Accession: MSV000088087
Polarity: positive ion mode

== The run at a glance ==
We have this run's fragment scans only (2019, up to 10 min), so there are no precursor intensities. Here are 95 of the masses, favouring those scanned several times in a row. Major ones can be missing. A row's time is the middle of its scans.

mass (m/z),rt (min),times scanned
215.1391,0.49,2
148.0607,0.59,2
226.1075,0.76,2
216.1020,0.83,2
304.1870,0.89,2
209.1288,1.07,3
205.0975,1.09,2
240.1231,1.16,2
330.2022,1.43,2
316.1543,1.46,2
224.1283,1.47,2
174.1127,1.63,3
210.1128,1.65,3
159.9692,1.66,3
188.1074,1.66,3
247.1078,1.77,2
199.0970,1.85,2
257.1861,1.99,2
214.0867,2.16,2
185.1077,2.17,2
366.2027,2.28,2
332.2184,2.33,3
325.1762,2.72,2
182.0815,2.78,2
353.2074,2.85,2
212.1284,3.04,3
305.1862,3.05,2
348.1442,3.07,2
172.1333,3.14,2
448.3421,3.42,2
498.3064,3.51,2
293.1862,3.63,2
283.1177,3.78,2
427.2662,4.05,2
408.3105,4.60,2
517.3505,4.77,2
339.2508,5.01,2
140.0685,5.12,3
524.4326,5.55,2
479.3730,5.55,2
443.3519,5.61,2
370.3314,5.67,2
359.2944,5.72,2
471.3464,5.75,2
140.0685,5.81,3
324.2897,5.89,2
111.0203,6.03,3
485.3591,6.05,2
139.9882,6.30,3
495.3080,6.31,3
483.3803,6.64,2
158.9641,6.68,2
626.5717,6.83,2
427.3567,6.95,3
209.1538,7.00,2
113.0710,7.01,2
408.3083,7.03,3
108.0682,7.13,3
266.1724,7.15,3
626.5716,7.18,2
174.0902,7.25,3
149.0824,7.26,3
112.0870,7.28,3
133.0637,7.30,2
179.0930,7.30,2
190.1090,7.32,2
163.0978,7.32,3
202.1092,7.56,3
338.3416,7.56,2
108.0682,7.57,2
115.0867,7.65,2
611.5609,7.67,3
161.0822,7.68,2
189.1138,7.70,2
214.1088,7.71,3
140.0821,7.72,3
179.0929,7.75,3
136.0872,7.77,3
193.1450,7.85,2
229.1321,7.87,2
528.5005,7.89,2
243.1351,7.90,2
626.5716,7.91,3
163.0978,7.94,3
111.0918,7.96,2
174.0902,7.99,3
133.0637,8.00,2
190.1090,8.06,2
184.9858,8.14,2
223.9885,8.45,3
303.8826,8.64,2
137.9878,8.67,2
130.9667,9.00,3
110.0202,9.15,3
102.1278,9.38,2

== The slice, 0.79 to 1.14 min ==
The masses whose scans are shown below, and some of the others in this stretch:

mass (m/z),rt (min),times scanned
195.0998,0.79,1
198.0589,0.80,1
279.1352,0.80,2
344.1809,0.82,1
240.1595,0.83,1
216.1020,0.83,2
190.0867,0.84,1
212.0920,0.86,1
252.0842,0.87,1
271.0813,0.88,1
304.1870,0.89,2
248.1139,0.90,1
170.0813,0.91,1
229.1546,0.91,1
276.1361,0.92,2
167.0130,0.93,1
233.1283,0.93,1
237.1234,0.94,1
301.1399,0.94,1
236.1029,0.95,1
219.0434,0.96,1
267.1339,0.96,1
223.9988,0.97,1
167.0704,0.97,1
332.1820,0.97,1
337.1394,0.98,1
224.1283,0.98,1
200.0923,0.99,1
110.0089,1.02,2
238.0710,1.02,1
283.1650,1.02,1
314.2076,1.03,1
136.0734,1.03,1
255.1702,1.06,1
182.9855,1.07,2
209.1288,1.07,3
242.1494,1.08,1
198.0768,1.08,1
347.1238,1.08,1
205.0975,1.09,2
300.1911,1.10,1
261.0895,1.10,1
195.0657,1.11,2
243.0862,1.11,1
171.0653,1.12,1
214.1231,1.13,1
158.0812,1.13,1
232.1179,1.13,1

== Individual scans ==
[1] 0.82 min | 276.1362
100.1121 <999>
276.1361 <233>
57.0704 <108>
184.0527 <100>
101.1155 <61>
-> Candidate ion formulas, none certain: C12H23NO4P+ 0.57. If C12H23NO4P+: fragment formulas: 100.1121 C6H14N+, 57.0704 C4H9+.

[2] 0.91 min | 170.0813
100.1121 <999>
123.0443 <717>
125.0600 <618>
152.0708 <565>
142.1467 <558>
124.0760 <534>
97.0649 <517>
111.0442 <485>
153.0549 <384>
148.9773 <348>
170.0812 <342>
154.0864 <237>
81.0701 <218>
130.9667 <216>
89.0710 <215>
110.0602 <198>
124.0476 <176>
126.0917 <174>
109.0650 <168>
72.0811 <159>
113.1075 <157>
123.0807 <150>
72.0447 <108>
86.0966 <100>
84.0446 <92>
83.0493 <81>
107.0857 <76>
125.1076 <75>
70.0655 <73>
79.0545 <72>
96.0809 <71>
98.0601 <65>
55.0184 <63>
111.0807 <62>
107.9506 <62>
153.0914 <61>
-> Best ion formula, uncertain: C8H12NO3+. (p = 0.77).
Peaks: 55.0184: C3H3O+ loss of C5H9NO2; 70.0655: C4H8N+ loss of C4H4O3; 72.0447: C3H6NO+ loss of C5H6O2; 72.0811: C4H10N+ loss of C4H2O3; 79.0545: C6H7+ loss of C2H5NO3; 81.0701: C6H9+ loss of C2H3NO3; 83.0493: C5H7O+ loss of C3H5NO2; 84.0446: C4H6NO+ loss of C4H6O2; 86.0966: C5H12N+ loss of C3O3; 96.0809: C6H10N+ loss of C2H2O3; 97.0649: C6H9O+ loss of C2H3NO2; 98.0601: C5H8NO+ loss of C3H4O2; 109.0650: C7H9O+ loss of CH3NO2; 110.0602: C6H8NO+ loss of C2H4O2; 111.0442: C6H7O2+ loss of C2H5NO; 111.0807: C7H11O+ loss of CHNO2; 123.0443: C7H7O2+ loss of CH5NO; 124.0760: C7H10NO+ loss of CH2O2; 125.0600: C7H9O2+ loss of CH3NO; 126.0917: C7H12NO+ loss of CO2; 152.0708: C8H10NO2+ loss of H2O; 153.0549: C8H9O3+ loss of NH3; 170.0812: C8H12NO3+ precursor

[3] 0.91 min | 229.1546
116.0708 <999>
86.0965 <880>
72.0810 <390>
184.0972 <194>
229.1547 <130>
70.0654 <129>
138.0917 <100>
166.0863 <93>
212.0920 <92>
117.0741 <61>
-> Ion C11H21N2O3+, likely [M+H]+ of C11H20N2O3; structure open. (p = 0.99).
Peaks: 70.0654: C4H8N+ loss of C7H13NO3; 72.0810: C4H10N+ loss of C7H11NO3; 86.0965: C5H12N+ loss of C6H9NO3; 116.0708: C5H10NO2+ loss of C6H11NO; 138.0917: C8H12NO+ loss of C3H9NO2; 166.0863: C9H12NO2+; 184.0972: C9H14NO3+ loss of C2H7N; 229.1547: C11H21N2O3+ precursor
Possible structures for C11H20N2O3 [M+H]+ (probability): H-Ile-Pro-OH, CCC(C)C(N)C(=O)N1CCCC1C(=O)O 0.09; Leucylproline, CC(C)CC(N)C(=O)N1CCCC1C(=O)O 0.07; 1-[(2S)-2-aminohexanoyl]pyrrolidine-2-carboxylic acid, CCCCC(N)C(=O)N1CCCC1C(=O)O 0.04; not listed 0.80

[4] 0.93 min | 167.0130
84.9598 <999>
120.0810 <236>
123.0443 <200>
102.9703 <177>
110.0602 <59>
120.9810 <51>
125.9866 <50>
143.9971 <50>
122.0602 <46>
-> Likely calcium adduct ion: CaC5H7N2O2+. (p = 0.86)

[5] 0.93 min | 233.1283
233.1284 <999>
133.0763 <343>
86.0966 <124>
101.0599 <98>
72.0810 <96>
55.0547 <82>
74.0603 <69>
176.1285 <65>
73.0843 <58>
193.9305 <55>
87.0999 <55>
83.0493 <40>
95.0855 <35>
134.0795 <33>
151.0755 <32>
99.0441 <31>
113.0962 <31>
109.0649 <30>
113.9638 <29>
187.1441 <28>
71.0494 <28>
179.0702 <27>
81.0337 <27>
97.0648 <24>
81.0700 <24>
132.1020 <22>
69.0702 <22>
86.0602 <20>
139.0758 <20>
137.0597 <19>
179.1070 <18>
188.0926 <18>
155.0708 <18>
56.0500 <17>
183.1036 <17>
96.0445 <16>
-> Composition C13H17N2O2+; not identified further. (p = 0.97).
Peaks: 55.0547: C4H7+ loss of C9H10N2O2; 56.0500: C3H6N+ loss of C10H11NO2; 69.0702: C5H9+ loss of C8H8N2O2; 71.0494: C4H7O+ loss of C9H10N2O; 72.0810: C4H10N+ loss of C9H7NO2; 74.0603: C3H8NO+ loss of C10H9NO; 81.0337: C5H5O+ loss of C8H12N2O; 81.0700: C6H9+ loss of C7H8N2O2; 83.0493: C5H7O+ loss of C8H10N2O; 86.0602: C4H8NO+ loss of C9H9NO; 86.0966: C5H12N+ loss of C8H5NO2; 95.0855: C7H11+ loss of C6H6N2O2; 96.0445: C5H6NO+ loss of C8H11NO; 97.0648: C6H9O+ loss of C7H8N2O; 99.0441: C5H7O2+ loss of C8H10N2; 101.0599: C5H9O2+ loss of C8H8N2; 109.0649: C7H9O+ loss of C6H8N2O; 113.0962: C7H13O+ loss of C6H4N2O; 133.0763: C8H9N2+ loss of C5H8O2; 137.0597: C8H9O2+ loss of C5H8N2; 139.0758: C8H11O2+ loss of C5H6N2; 151.0755: C9H11O2+ loss of C4H6N2; 179.1070: C11H15O2+ loss of C2H2N2; 233.1284: C13H17N2O2+ precursor

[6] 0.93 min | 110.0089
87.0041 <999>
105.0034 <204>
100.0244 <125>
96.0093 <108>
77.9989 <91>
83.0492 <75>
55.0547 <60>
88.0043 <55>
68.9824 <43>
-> Likely magnesium adduct ion: MgC3H4NO2+. (p = 0.94)

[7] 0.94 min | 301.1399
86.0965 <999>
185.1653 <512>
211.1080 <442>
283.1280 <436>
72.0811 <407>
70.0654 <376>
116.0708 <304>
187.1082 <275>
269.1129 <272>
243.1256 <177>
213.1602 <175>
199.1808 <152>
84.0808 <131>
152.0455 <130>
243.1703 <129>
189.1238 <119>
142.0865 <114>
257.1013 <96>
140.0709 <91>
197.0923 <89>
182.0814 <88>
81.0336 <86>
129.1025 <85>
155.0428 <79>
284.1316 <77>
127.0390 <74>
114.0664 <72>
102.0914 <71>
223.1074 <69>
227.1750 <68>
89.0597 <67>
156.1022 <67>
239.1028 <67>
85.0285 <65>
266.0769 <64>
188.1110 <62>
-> Ion C13H21N2O6+, likely [M+H]+ of C13H20N2O6; structure open. (p = 0.76).
Peaks: 70.0654: C4H8N+; 72.0811: C4H10N+; 81.0336: C5H5O+; 84.0808: C5H10N+; 85.0285: C4H5O2+; 86.0965: C5H12N+; 89.0597: C4H9O2+; 102.0914: C5H12NO+ loss of C8H9NO5; 116.0708: C5H10NO2+ loss of C8H11NO4; 127.0390: C6H7O3+ loss of C7H14N2O3; 129.1025: C6H13N2O+ loss of C7H8O5; 140.0709: C7H10NO2+ loss of C6H11NO4; 142.0865: C7H12NO2+ loss of C6H9NO4; 156.1022: C8H14NO2+ loss of C5H7NO4; 182.0814: C9H12NO3+ loss of C4H9NO3; 185.1653: C10H21N2O+ loss of C3O5; 187.1082: C8H15N2O3+ loss of C5H6O3; 189.1238: C8H17N2O3+ loss of C5H4O3; 197.0923: C9H13N2O3+ loss of C4H8O3; 211.1080: C10H15N2O3+ loss of C3H6O3; 213.1602: C11H21N2O2+ loss of C2O4; 223.1074: C11H15N2O3+ loss of C2H6O3; 239.1028: C11H15N2O4+ loss of C2H6O2; 257.1013: C12H17O6+ loss of CH4N2; 269.1129: C12H17N2O5+ loss of CH4O

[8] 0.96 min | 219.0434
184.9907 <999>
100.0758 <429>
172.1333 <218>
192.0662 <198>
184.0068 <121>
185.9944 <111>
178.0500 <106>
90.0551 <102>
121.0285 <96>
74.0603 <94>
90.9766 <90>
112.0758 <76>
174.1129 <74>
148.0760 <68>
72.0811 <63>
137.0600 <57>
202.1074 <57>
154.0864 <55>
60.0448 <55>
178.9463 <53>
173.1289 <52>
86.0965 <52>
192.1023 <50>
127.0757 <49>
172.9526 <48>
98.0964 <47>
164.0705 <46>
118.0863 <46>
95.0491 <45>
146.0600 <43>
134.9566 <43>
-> Best ion formula, uncertain: C7H11N2O4S+.

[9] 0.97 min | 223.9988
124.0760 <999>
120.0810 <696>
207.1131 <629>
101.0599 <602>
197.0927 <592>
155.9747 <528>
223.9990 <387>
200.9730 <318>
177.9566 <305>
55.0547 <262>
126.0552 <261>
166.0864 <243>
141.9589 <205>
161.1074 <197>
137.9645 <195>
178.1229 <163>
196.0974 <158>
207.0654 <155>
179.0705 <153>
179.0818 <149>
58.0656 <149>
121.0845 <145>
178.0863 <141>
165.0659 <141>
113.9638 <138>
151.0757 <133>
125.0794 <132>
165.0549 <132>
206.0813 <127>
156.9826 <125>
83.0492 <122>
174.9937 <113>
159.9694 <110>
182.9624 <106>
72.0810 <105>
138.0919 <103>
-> Precursor loses C2H6O to 177.9566.

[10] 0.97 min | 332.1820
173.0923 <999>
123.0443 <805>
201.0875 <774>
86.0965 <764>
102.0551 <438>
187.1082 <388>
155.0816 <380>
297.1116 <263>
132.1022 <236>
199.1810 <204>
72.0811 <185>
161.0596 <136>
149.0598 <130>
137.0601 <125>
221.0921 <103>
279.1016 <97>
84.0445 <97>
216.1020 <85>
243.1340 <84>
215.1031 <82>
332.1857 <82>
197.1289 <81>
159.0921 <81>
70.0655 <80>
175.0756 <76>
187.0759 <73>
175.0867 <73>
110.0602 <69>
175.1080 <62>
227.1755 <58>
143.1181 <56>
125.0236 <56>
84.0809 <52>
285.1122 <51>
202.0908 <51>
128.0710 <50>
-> Ion C14H26N3O6+, likely [M+H]+ of C14H25N3O6; structure open. (p = 0.96).
Peaks: 70.0655: C4H8N+; 72.0811: C4H10N+; 84.0445: C4H6NO+; 84.0809: C5H10N+; 86.0965: C5H12N+; 102.0551: C4H8NO2+; 110.0602: C6H8NO+; 123.0443: C7H7O2+; 125.0236: C6H5O3+; 128.0710: C6H10NO2+; 132.1022: C6H14NO2+; 137.0601: C8H9O2+ loss of C6H17N3O4; 143.1181: C7H15N2O+ loss of C7H11NO5; 149.0598: C9H9O2+; 155.0816: C7H11N2O2+ loss of C7H15NO4; 159.0921: C10H11N2+; 161.0596: C10H9O2+; 173.0923: C7H13N2O3+ loss of C7H13NO3; 175.0756: C11H11O2+; 175.0867: C10H11N2O+; 175.1080: C7H15N2O3+ loss of C7H11NO3; 187.0759: C12H11O2+; 187.1082: C8H15N2O3+ loss of C6H11NO3; 197.1289: C10H17N2O2+ loss of C4H9NO4; 199.1810: C11H23N2O+ loss of C3H3NO5; 201.0875: C8H13N2O4+ loss of C6H13NO2; 215.1031: C9H15N2O4+ loss of C5H11NO2; 216.1020: C13H14NO2+; 221.0921: C11H13N2O3+; 227.1755: C12H23N2O2+ loss of C2H3NO4; 243.1340: C11H19N2O4+ loss of C3H7NO2; 332.1857: C14H26N3O6+ precursor

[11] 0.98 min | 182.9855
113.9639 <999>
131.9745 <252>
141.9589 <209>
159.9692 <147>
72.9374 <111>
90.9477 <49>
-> Likely inorganic or metal-containing ion. (p = 0.80)

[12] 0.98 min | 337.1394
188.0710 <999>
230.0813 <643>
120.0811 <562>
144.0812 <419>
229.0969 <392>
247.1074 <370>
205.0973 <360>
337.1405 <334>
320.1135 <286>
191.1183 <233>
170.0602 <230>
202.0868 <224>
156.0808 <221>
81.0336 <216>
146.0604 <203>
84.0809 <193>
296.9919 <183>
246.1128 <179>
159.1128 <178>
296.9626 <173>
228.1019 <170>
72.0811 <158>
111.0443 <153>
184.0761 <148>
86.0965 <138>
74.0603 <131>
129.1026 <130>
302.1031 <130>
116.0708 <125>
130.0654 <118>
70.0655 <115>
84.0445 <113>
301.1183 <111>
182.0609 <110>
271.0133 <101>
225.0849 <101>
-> Ion C16H21N2O6+, likely [M+H]+ of C16H20N2O6; structure open. (p = 0.90).
Peaks: 70.0655: C4H8N+; 72.0811: C4H10N+; 74.0603: C3H8NO+; 81.0336: C5H5O+; 84.0445: C4H6NO+; 84.0809: C5H10N+; 86.0965: C5H12N+; 111.0443: C6H7O2+; 116.0708: C5H10NO2+; 120.0811: C8H10N+; 129.1026: C6H13N2O+; 130.0654: C9H8N+; 144.0812: C10H10N+ loss of C6H11NO6; 146.0604: C9H8NO+ loss of C7H13NO5; 156.0808: C11H10N+ loss of C5H11NO6; 159.1128: C7H15N2O2+ loss of C9H6O4; 170.0602: C11H8NO+ loss of C5H13NO5; 182.0609: C12H8NO+; 184.0761: C12H10NO+ loss of C4H11NO5; 188.0710: C11H10NO2+ loss of C5H11NO4; 191.1183: C11H15N2O+ loss of C5H6O5; 202.0868: C12H12NO2+ loss of C4H9NO4; 205.0973: C11H13N2O2+ loss of C5H8O4; 228.1019: C14H14NO2+ loss of C2H7NO4; 229.0969: C13H13N2O2+ loss of C3H8O4; 230.0813: C13H12NO3+ loss of C3H9NO3; 246.1128: C14H16NO3+ loss of C2H5NO3; 247.1074: C13H15N2O3+ loss of C3H6O3; 301.1183: C16H17N2O4+ loss of 2 H2O; 302.1031: C16H16NO5+ loss of H2O + NH3; 320.1135: C16H18NO6+ loss of NH3; 337.1405: C16H21N2O6+ precursor
Possible structures for C16H20N2O6 [M+H]+ (probability): NC(Cc1cn(C2OC(CO)C(O)C2O)c2ccccc12)C(=O)O (in silico) 0.13; NC(Cc1cn(C2OCC(O)C(O)C2O)c2ccccc12)C(=O)O 0.06; NC(Cc1c(C2OCC(O)C(O)C2O)[nH]c2ccccc12)C(=O)O 0.05; not listed 0.76

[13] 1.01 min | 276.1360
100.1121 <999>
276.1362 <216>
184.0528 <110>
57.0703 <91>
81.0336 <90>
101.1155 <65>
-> Small ions: 100.1121 C6H14N+, 81.0336 C5H5O+, 57.0703 C4H9+. Candidate ion formulas, none certain: C12H23NO4P+ 0.38.

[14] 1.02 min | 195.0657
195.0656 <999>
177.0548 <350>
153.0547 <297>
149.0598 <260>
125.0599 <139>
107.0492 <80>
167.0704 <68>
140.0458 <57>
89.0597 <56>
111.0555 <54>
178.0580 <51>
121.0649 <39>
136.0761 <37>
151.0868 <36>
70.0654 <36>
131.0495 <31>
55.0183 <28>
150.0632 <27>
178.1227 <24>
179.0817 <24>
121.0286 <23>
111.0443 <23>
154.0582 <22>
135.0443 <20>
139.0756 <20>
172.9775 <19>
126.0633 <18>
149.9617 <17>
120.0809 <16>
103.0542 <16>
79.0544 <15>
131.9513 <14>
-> Formula only (level 4): ion C10H11O4+; adduct uncertain.
Peaks: 55.0183: C3H3O+ loss of C7H8O3; 79.0544: C6H7+ loss of C4H4O4; 103.0542: C8H7+ loss of C2H4O4; 107.0492: C7H7O+ loss of C3H4O3; 111.0443: C6H7O2+ loss of C4H4O2; 121.0286: C7H5O2+ loss of C3H6O2; 121.0649: C8H9O+ loss of C2H2O3; 125.0599: C7H9O2+ loss of C3H2O2; 131.0495: C9H7O+ loss of CH2O2 + H2O; 135.0443: C8H7O2+ loss of C2H4O2; 139.0756: C8H11O2+ loss of C2O2; 149.0598: C9H9O2+ loss of CH2O2; 153.0547: C8H9O3+ loss of C2H2O; 167.0704: C9H11O3+ loss of CO; 177.0548: C10H9O3+ loss of H2O; 195.0656: C10H11O4+ precursor

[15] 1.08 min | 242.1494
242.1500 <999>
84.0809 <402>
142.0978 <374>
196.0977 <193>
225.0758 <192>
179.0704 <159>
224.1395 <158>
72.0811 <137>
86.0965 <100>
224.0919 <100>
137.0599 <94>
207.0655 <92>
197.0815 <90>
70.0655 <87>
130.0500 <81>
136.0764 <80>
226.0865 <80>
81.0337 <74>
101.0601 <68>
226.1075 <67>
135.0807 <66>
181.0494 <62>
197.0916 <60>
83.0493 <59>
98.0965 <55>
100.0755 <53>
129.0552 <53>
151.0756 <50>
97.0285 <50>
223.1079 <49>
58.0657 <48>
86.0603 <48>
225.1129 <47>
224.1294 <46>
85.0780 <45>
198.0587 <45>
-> Composition C11H20N3O3+; not identified further. A better scan would help confirm this. (p = 0.92).
Peaks: 58.0657: C3H8N+ loss of C8H12N2O3; 70.0655: C4H8N+ loss of C7H12N2O3; 72.0811: C4H10N+ loss of C7H10N2O3; 81.0337: C5H5O+ loss of C6H15N3O2; 83.0493: C5H7O+ loss of C6H13N3O2; 84.0809: C5H10N+ loss of C6H10N2O3; 86.0603: C4H8NO+ loss of C7H12N2O2; 86.0965: C5H12N+ loss of C6H8N2O3; 97.0285: C5H5O2+ loss of C6H15N3O; 98.0965: C6H12N+ loss of C5H8N2O3; 100.0755: C5H10NO+ loss of C6H10N2O2; 101.0601: C5H9O2+ loss of C6H11N3O; 129.0552: C6H9O3+ loss of C5H11N3; 130.0500: C5H8NO3+ loss of C6H12N2; 135.0807: C9H11O+ loss of C2H9N3O2; 136.0764: C8H10NO+ loss of C3H10N2O2; 137.0599: C8H9O2+ loss of C3H11N3O; 142.0978: C6H12N3O+ loss of C5H8O2; 151.0756: C9H11O2+ loss of C2H9N3O; 196.0977: C10H14NO3+ loss of CH6N2; 197.0916: C9H13N2O3+ loss of C2H7N; 224.1395: C11H18N3O2+ loss of H2O; 242.1500: C11H20N3O3+ precursor

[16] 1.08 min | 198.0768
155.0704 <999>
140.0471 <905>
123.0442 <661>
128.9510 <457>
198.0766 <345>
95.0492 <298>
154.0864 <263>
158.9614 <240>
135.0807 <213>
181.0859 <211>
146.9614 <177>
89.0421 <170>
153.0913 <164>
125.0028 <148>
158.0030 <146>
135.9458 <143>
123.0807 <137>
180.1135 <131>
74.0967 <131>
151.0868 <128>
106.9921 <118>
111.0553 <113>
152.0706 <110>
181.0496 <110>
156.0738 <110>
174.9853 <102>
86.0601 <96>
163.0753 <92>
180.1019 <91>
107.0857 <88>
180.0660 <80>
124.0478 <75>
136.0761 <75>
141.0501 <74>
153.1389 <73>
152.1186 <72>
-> Best ion formula, uncertain: C9H12NO4+. May be an in-source fragment. (p = 0.82).
Peaks: 86.0601: C4H8NO+ loss of C5H4O3; 95.0492: C6H7O+ loss of C3H5NO3; 107.0857: C8H11+ loss of CHNO4; 123.0442: C7H7O2+ loss of C2H5NO2; 123.0807: C8H11O+ loss of CHNO3; 136.0761: C8H10NO+ loss of CH2O3; 140.0471: C7H8O3+•; 152.0706: C8H10NO2+ loss of CH2O2; 154.0864: C8H12NO2+ loss of CO2; 155.0704: C8H11O3+ loss of HNCO; 180.0660: C9H10NO3+ loss of H2O; 181.0496: C9H9O4+ loss of NH3; 198.0766: C9H12NO4+ precursor

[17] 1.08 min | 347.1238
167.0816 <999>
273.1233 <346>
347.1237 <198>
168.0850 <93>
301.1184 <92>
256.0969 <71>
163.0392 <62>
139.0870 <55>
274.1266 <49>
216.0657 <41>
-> Ion C17H19N2O6+, likely [M+H]+ of C17H18N2O6; structure open. (p = 0.95).
Peaks: 139.0870: C7H11N2O+; 163.0392: C9H7O3+ loss of C8H12N2O3; 167.0816: C8H11N2O2+ loss of C9H8O4; 216.0657: C12H10NO3+ loss of C5H9NO3; 256.0969: C15H14NO3+ loss of C2H5NO3; 273.1233: C15H17N2O3+ loss of C2H2O3; 301.1184: C16H17N2O4+ loss of CH2O2; 347.1237: C17H19N2O6+ precursor

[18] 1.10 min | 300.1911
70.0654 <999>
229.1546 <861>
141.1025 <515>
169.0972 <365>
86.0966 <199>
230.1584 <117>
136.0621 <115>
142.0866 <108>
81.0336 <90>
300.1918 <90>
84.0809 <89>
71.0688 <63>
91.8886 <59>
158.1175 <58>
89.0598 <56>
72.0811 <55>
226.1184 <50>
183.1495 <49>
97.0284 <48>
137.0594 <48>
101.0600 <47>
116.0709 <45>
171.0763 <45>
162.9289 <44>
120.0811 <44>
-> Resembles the [M+H]+ spectrum of diprotin A (CCC(C)C(N)C(=O)N1CCCC1C(=O)NC(C(=O)O)C(C)CC, m/z 342.2387); the precursor differs by -C3H6. So [M+H]+ of C14H25N3O4. The link is tentative.
Peaks: 70.0654: C4H8N+; 72.0811: C4H10N+; 84.0809: C5H10N+; 86.0966: C5H12N+; 116.0709: C5H10NO2+ loss of C9H16N2O2; 141.1025: C7H13N2O+ loss of C7H13NO3; 169.0972: C8H13N2O2+ loss of C6H13NO2; 183.1495: C10H19N2O+ loss of C4H7NO3; 229.1546: C11H21N2O3+ loss of C3H5NO; 300.1918: C14H26N3O4+ precursor

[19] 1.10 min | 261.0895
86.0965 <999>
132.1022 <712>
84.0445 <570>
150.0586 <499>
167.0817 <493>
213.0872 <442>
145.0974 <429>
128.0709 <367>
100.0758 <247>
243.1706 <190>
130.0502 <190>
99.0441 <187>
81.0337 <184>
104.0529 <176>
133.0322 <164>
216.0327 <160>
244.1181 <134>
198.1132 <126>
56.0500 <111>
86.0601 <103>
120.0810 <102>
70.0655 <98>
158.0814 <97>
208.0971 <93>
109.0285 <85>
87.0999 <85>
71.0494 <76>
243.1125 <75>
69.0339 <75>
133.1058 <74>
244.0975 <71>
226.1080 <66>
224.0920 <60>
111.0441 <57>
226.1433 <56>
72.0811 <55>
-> Ion C10H17N2O4S+, likely [M+H]+ of C10H16N2O4S; structure open. (p = 0.75).
Peaks: 56.0500: C3H6N+; 69.0339: C4H5O+ loss of C6H12N2O3S; 70.0655: C4H8N+ loss of C6H9NO4S; 71.0494: C4H7O+ loss of C6H10N2O3S; 72.0811: C4H10N+ loss of C6H7NO4S; 81.0337: C5H5O+ loss of C5H12N2O3S; 84.0445: C4H6NO+ loss of C6H11NO3S; 86.0601: C4H8NO+ loss of C6H9NO3S; 86.0965: C5H12N+ loss of C5H5NO4S; 99.0441: C5H7O2+ loss of C5H10N2O2S; 100.0758: C5H10NO+ loss of C5H7NO3S; 104.0529: C4H10NS+ loss of C6H7NO4; 109.0285: C6H5O2+ loss of C4H12N2O2S; 111.0441: C6H7O2+ loss of C4H10N2O2S; 120.0810: C8H10N+ loss of C2H7NO4S; 128.0709: C6H10NO2+ loss of C4H7NO2S; 130.0502: C5H8NO3+ loss of C5H9NOS; 132.1022: C6H14NO2+ loss of C4H3NO2S; 133.0322: C5H9O2S+ loss of C5H8N2O2; 145.0974: C6H13N2O2+ loss of C4H4O2S; 150.0586: C5H12NO2S+ loss of C5H5NO2; 158.0814: C7H12NO3+ loss of C3H5NOS; 167.0817: C8H11N2O2+ loss of C2H6O2S; 198.1132: C10H16NO3+ loss of HNOS; 213.0872: C9H13N2O4+ loss of CH4S; 216.0327: C8H10NO4S+ loss of C2H7N
Possible structures for C10H16N2O4S [M+H]+ (probability): PyroGlu-Met, CSCCC(NC(=O)C1CCC(=O)N1)C(=O)O 0.15; not listed 0.85

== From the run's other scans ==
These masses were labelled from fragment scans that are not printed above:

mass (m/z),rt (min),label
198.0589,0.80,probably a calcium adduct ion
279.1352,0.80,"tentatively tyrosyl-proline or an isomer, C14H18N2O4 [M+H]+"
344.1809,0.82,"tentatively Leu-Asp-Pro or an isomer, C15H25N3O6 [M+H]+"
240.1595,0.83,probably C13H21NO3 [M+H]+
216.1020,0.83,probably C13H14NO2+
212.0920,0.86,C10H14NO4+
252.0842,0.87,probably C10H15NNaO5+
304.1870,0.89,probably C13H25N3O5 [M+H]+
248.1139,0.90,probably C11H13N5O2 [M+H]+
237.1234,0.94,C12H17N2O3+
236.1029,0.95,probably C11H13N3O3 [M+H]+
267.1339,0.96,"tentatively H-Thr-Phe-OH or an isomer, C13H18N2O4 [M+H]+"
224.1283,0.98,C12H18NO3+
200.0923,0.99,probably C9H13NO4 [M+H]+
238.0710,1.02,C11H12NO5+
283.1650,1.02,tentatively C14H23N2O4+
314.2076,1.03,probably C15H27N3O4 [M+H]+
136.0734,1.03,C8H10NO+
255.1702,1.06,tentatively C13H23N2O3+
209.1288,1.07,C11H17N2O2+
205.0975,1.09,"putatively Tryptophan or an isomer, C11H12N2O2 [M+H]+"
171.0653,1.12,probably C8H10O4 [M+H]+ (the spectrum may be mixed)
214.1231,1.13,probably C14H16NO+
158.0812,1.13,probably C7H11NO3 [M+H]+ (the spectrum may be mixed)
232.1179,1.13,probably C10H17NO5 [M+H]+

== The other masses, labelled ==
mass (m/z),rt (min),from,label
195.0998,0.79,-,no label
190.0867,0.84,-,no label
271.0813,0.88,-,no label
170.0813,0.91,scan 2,tentatively C8H12NO3+
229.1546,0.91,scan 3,probably C11H20N2O3 [M+H]+
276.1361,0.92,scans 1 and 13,no label
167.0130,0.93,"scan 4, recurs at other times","probably a calcium adduct ion (perhaps background, or a peak's tail)"
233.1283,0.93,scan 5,C13H17N2O2+
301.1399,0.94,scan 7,probably C13H20N2O6 [M+H]+
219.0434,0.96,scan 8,tentatively C7H11N2O4S+
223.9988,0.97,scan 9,no label
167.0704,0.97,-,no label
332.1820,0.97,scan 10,probably C14H25N3O6 [M+H]+
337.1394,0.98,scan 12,probably C16H20N2O6 [M+H]+
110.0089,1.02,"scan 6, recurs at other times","probably a magnesium adduct ion (perhaps background, or a peak's tail)"
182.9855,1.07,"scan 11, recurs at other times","probably an inorganic or metal-containing ion (perhaps background, or a peak's tail)"
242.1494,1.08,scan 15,probably C11H20N3O3+
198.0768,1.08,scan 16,tentatively C9H12NO4+
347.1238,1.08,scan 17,probably C17H18N2O6 [M+H]+
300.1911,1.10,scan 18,probably C14H25N3O4 [M+H]+
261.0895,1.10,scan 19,probably C10H16N2O4S [M+H]+
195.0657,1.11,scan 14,C10H11O4+
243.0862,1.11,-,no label